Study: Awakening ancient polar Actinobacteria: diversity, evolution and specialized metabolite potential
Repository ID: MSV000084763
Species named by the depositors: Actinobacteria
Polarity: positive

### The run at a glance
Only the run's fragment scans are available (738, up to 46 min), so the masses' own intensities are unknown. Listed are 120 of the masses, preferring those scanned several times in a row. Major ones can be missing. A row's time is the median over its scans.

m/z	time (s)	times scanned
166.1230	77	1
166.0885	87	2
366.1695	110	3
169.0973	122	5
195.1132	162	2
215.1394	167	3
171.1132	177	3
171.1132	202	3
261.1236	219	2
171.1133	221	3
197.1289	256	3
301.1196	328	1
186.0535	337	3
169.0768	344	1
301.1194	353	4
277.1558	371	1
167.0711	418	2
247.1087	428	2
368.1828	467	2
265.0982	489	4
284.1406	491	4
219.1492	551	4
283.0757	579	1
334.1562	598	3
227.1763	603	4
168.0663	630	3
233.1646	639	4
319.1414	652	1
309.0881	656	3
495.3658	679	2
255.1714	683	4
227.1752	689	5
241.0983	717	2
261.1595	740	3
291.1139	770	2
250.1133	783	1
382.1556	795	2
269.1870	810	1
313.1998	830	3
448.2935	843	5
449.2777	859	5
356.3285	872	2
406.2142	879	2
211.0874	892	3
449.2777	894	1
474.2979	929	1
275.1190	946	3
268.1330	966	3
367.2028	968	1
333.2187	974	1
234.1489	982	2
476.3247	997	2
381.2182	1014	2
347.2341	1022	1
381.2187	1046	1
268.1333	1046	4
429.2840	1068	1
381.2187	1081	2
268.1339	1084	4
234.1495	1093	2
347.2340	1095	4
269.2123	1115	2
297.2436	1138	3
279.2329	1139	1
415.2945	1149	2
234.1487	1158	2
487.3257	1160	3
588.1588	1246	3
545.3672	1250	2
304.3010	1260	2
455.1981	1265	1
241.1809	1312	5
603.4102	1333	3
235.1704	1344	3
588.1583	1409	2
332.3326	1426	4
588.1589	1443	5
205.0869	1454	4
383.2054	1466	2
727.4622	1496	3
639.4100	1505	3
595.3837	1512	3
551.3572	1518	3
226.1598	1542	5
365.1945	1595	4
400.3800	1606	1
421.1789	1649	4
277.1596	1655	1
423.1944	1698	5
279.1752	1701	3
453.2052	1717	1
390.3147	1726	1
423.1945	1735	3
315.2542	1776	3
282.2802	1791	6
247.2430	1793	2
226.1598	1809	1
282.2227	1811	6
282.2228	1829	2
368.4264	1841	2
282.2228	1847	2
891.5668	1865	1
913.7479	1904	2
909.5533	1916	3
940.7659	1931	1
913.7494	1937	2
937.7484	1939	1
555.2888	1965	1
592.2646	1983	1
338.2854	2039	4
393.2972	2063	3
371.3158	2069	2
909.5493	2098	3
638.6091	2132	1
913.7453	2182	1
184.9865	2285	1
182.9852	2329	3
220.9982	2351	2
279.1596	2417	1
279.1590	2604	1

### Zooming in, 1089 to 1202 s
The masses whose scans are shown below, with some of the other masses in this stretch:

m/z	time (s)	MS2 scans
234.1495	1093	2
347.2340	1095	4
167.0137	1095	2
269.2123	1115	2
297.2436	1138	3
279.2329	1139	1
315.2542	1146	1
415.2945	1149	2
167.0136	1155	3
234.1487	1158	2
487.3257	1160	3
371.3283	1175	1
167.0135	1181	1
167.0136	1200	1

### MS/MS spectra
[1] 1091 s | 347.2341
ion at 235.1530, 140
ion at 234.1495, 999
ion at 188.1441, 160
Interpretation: C20H31N2O3+; most likely C20H30N2O3 as [M+H]+. No structure assigned. Confidence 0.97. Likely class: Carboxylic acids and derivatives.
Candidates for C20H30N2O3 [M+H]+, with the chance of each:
  CC(C)CC(NC(Cc1ccccc1)C(=O)N1CCCCC1)C(=O)O (in silico): 0.11
  other: 0.89
Assigned peaks:
  188.1441 C13H18N+
  234.1495 C14H20NO2+

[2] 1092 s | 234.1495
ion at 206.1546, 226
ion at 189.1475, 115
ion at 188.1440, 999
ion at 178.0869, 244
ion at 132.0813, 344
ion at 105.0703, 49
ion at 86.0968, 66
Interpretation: The ion is C14H20NO2+. Confidence 0.99.
Assigned peaks:
  86.0968 C5H12N+
  105.0703 C8H9+
  132.0813 C9H10N+
  178.0869 C10H12NO2+ (loss of C4H8)
  188.1440 C13H18N+ (loss of CH2O2)
  206.1546 C13H20NO+ (loss of CO)

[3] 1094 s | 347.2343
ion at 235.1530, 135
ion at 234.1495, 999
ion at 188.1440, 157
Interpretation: C20H31N2O3+; most likely C20H30N2O3 as [M+H]+. No structure assigned. Confidence 0.97. Likely class: Carboxylic acids and derivatives.
Candidates for C20H30N2O3 [M+H]+, with the chance of each:
  CC(C)CC(NC(Cc1ccccc1)C(=O)N1CCCCC1)C(=O)O (in silico): 0.11
  other: 0.89
Assigned peaks:
  188.1440 C13H18N+
  234.1495 C14H20NO2+

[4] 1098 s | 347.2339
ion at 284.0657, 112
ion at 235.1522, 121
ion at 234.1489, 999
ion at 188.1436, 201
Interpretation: Tentative formulas, best first: C20H31N2O3+ 0.17.

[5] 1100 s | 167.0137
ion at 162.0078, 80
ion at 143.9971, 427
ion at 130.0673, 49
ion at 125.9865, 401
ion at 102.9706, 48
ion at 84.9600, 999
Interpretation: Reads as inorganic or metal-containing ion. Confidence 0.80.

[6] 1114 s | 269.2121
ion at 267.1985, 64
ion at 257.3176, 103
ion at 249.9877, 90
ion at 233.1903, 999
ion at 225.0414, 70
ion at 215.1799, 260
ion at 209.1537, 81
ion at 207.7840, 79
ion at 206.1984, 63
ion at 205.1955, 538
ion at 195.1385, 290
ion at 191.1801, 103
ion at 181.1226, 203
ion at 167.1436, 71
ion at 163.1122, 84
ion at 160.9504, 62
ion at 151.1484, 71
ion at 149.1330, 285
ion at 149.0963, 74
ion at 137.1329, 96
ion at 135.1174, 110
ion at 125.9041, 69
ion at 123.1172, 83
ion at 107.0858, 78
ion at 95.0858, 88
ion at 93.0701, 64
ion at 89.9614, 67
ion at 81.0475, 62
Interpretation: C16H29O3+; most likely C16H28O3 as [M+H]+. No structure assigned. Confidence 0.89.
Assigned peaks:
  93.0701 C7H9+
  95.0858 C7H11+
  107.0858 C8H11+
  123.1172 C9H15+
  135.1174 C10H15+
  137.1329 C10H17+
  149.1330 C11H17+
  151.1484 C11H19+
  167.1436 C11H19O+
  181.1226 C11H17O2+ (loss of C5H12O)
  191.1801 C14H23+ (loss of C2H6O3)
  195.1385 C12H19O2+ (loss of C4H10O)
  205.1955 C15H25+ (loss of CH2O2 + H2O)
  209.1537 C13H21O2+ (loss of C3H8O)
  215.1799 C16H23+ (loss of 3 H2O)
  233.1903 C16H25O+ (loss of 2 H2O)

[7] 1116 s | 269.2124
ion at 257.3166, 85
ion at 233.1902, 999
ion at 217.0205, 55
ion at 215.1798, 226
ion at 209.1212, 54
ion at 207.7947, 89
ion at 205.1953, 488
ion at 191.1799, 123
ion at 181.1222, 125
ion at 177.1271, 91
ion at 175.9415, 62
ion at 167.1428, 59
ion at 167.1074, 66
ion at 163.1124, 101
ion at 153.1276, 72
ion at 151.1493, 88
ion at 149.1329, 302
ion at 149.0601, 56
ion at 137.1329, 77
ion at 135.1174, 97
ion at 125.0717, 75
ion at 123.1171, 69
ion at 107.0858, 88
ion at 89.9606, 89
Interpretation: The ion is C16H29O3+. Confidence 0.92.
Assigned peaks:
  107.0858 C8H11+
  123.1171 C9H15+
  135.1174 C10H15+
  137.1329 C10H17+
  149.1329 C11H17+
  151.1493 C11H19+
  153.1276 C10H17O+
  167.1074 C10H15O2+
  167.1428 C11H19O+
  181.1222 C11H17O2+ (loss of C5H12O)
  191.1799 C14H23+ (loss of C2H6O3)
  205.1953 C15H25+ (loss of CH2O2 + H2O)
  215.1798 C16H23+ (loss of 3 H2O)
  233.1902 C16H25O+ (loss of 2 H2O)

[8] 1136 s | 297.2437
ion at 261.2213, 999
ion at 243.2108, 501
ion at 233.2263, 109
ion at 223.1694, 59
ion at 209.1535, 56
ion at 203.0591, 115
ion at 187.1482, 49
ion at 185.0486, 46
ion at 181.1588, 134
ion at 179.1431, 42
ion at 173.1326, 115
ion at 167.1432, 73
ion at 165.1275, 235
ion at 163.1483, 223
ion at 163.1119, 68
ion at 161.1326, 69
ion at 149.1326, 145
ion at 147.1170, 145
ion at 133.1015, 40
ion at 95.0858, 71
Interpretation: The ion is C18H33O3+. Confidence 1.00.
Assigned peaks:
  95.0858 C7H11+
  133.1015 C10H13+
  147.1170 C11H15+
  149.1326 C11H17+
  161.1326 C12H17+
  163.1119 C11H15O+
  163.1483 C12H19+
  165.1275 C11H17O+
  167.1432 C11H19O+
  179.1431 C12H19O+
  181.1588 C12H21O+
  209.1535 C13H21O2+ (loss of C5H12O)
  223.1694 C14H23O2+ (loss of C4H10O)
  233.2263 C17H29+ (loss of CH2O2 + H2O)
  243.2108 C18H27+ (loss of 3 H2O)
  261.2213 C18H29O+ (loss of 2 H2O)

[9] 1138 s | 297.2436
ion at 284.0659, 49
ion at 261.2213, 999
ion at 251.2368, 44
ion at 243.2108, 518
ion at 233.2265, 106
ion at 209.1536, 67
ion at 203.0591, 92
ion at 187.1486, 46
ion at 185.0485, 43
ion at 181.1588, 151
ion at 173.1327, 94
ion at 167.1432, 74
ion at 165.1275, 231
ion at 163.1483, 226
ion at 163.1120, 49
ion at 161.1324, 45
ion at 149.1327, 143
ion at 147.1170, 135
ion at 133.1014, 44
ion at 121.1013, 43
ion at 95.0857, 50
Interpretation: The ion is C18H33O3+. Confidence 1.00.
Assigned peaks:
  95.0857 C7H11+
  121.1013 C9H13+
  133.1014 C10H13+
  147.1170 C11H15+
  149.1327 C11H17+
  161.1324 C12H17+
  163.1120 C11H15O+
  163.1483 C12H19+
  165.1275 C11H17O+
  167.1432 C11H19O+
  181.1588 C12H21O+
  209.1536 C13H21O2+ (loss of C5H12O)
  233.2265 C17H29+ (loss of CH2O2 + H2O)
  243.2108 C18H27+ (loss of 3 H2O)
  251.2368 C17H31O+ (loss of CH2O2)
  261.2213 C18H29O+ (loss of 2 H2O)

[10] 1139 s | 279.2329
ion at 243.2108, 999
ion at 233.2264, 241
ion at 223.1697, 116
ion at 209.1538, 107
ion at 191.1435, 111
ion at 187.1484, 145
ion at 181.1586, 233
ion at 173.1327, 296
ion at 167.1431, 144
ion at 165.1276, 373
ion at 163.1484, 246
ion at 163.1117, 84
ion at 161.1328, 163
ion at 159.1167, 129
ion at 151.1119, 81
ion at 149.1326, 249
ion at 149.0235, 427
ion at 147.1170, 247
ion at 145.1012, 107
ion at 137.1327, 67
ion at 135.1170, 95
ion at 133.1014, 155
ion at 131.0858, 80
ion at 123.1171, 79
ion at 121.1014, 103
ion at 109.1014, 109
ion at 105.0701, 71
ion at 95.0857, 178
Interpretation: The ion is C18H31O2+. Confidence 1.00.
Assigned peaks:
  95.0857 C7H11+
  105.0701 C8H9+
  109.1014 C8H13+
  121.1014 C9H13+
  123.1171 C9H15+
  131.0858 C10H11+
  133.1014 C10H13+
  135.1170 C10H15+
  137.1327 C10H17+
  145.1012 C11H13+
  147.1170 C11H15+
  149.1326 C11H17+
  151.1119 C10H15O+
  161.1328 C12H17+
  163.1117 C11H15O+
  163.1484 C12H19+
  165.1276 C11H17O+
  167.1431 C11H19O+
  181.1586 C12H21O+ (loss of C6H10O)
  191.1435 C13H19O+ (loss of C5H12O)
  209.1538 C13H21O2+ (loss of C5H10)
  223.1697 C14H23O2+ (loss of C4H8)
  233.2264 C17H29+ (loss of CH2O2)
  243.2108 C18H27+ (loss of 2 H2O)

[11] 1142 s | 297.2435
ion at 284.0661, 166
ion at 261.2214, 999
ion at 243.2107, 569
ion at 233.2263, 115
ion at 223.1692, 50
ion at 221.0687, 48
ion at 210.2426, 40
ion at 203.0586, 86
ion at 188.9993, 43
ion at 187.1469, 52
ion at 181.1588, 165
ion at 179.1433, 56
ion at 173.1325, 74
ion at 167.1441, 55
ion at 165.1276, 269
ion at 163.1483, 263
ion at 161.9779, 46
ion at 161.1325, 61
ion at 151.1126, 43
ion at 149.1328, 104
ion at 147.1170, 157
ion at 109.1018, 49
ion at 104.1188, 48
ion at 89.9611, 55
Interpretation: C18H33O3+; most likely C18H32O3 as [M+H]+. No structure assigned. Confidence 0.72.
Assigned peaks:
  109.1018 C8H13+
  147.1170 C11H15+
  149.1328 C11H17+
  151.1126 C10H15O+
  161.1325 C12H17+
  163.1483 C12H19+
  165.1276 C11H17O+
  167.1441 C11H19O+
  179.1433 C12H19O+
  181.1588 C12H21O+
  223.1692 C14H23O2+ (loss of C4H10O)
  233.2263 C17H29+ (loss of CH2O2 + H2O)
  243.2107 C18H27+ (loss of 3 H2O)
  261.2214 C18H29O+ (loss of 2 H2O)

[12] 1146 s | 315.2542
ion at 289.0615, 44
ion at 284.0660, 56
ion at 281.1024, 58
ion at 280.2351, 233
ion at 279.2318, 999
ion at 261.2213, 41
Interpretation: C18H35O4+; most likely C18H34O4 as [M+H]+. No structure assigned. Confidence 0.91.
Assigned peaks:
  261.2213 C18H29O+ (loss of 3 H2O)
  279.2318 C18H31O2+ (loss of 2 H2O)

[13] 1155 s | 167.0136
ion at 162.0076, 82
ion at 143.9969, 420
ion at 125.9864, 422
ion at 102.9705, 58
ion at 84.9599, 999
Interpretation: Reads as inorganic or metal-containing ion. Confidence 0.80.

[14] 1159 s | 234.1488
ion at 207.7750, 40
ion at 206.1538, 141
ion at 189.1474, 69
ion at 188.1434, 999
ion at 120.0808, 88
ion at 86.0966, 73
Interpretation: The ion is C14H20NO2+. A better scan would help confirm this. Confidence 0.93.
Assigned peaks:
  86.0966 C5H12N+
  120.0808 C8H10N+
  188.1434 C13H18N+ (loss of CH2O2)
  206.1538 C13H20NO+ (loss of CO)

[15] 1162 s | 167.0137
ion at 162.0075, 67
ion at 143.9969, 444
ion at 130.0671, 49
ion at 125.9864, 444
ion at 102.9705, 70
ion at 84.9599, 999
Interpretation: Reads as inorganic or metal-containing ion. Confidence 0.80.

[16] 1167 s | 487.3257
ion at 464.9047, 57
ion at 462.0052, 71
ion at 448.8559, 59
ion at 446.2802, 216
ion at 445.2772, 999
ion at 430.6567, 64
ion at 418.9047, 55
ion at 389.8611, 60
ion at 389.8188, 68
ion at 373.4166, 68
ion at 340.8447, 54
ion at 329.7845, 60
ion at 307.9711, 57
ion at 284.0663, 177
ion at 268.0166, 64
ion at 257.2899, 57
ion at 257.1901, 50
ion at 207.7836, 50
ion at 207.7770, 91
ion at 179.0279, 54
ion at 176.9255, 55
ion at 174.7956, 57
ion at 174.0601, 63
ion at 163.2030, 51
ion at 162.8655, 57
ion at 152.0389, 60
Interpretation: Tentative composition C24H48NaO8+. Confidence 0.58.
Assigned peaks:
  257.1901 C18H25O+
  445.2772 C21H42NaO8+ (loss of C3H6)

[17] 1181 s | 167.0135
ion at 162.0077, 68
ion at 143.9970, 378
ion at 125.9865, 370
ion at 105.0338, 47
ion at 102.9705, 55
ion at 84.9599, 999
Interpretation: Reads as inorganic or metal-containing ion. Confidence 0.80.

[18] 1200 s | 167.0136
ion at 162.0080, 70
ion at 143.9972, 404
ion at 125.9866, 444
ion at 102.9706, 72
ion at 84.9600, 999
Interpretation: Reads as inorganic or metal-containing ion. Confidence 0.80.

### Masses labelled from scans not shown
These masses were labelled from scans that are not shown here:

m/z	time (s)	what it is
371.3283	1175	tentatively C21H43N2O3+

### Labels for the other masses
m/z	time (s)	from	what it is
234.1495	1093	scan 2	C14H20NO2+
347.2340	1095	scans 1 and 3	probably C20H30N2O3 [M+H]+
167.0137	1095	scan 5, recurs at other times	probably an inorganic or metal-containing ion (perhaps background, or a peak's tail)
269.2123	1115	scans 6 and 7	probably C16H28O3 [M+H]+
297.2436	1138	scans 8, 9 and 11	probably C18H32O3 [M+H]+
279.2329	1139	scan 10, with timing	probably [M+H-H2O]+ of the molecule that gives 297.2436 (C18H32O3)
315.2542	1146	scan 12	probably C18H34O4 [M+H]+
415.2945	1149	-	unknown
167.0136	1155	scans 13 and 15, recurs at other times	probably an inorganic or metal-containing ion (perhaps background, or a peak's tail)
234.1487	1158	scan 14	probably C14H20NO2+
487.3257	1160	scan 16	tentatively C24H48NaO8+
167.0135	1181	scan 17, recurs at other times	probably an inorganic or metal-containing ion (perhaps background, or a peak's tail)
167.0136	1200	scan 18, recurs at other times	probably an inorganic or metal-containing ion (perhaps background, or a peak's tail)

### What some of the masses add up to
- At 1138 s, 2 masses probably come from one molecule, C18H32O3: 297.2436 [M+H]+ and 279.2329 [M+H-H2O]+.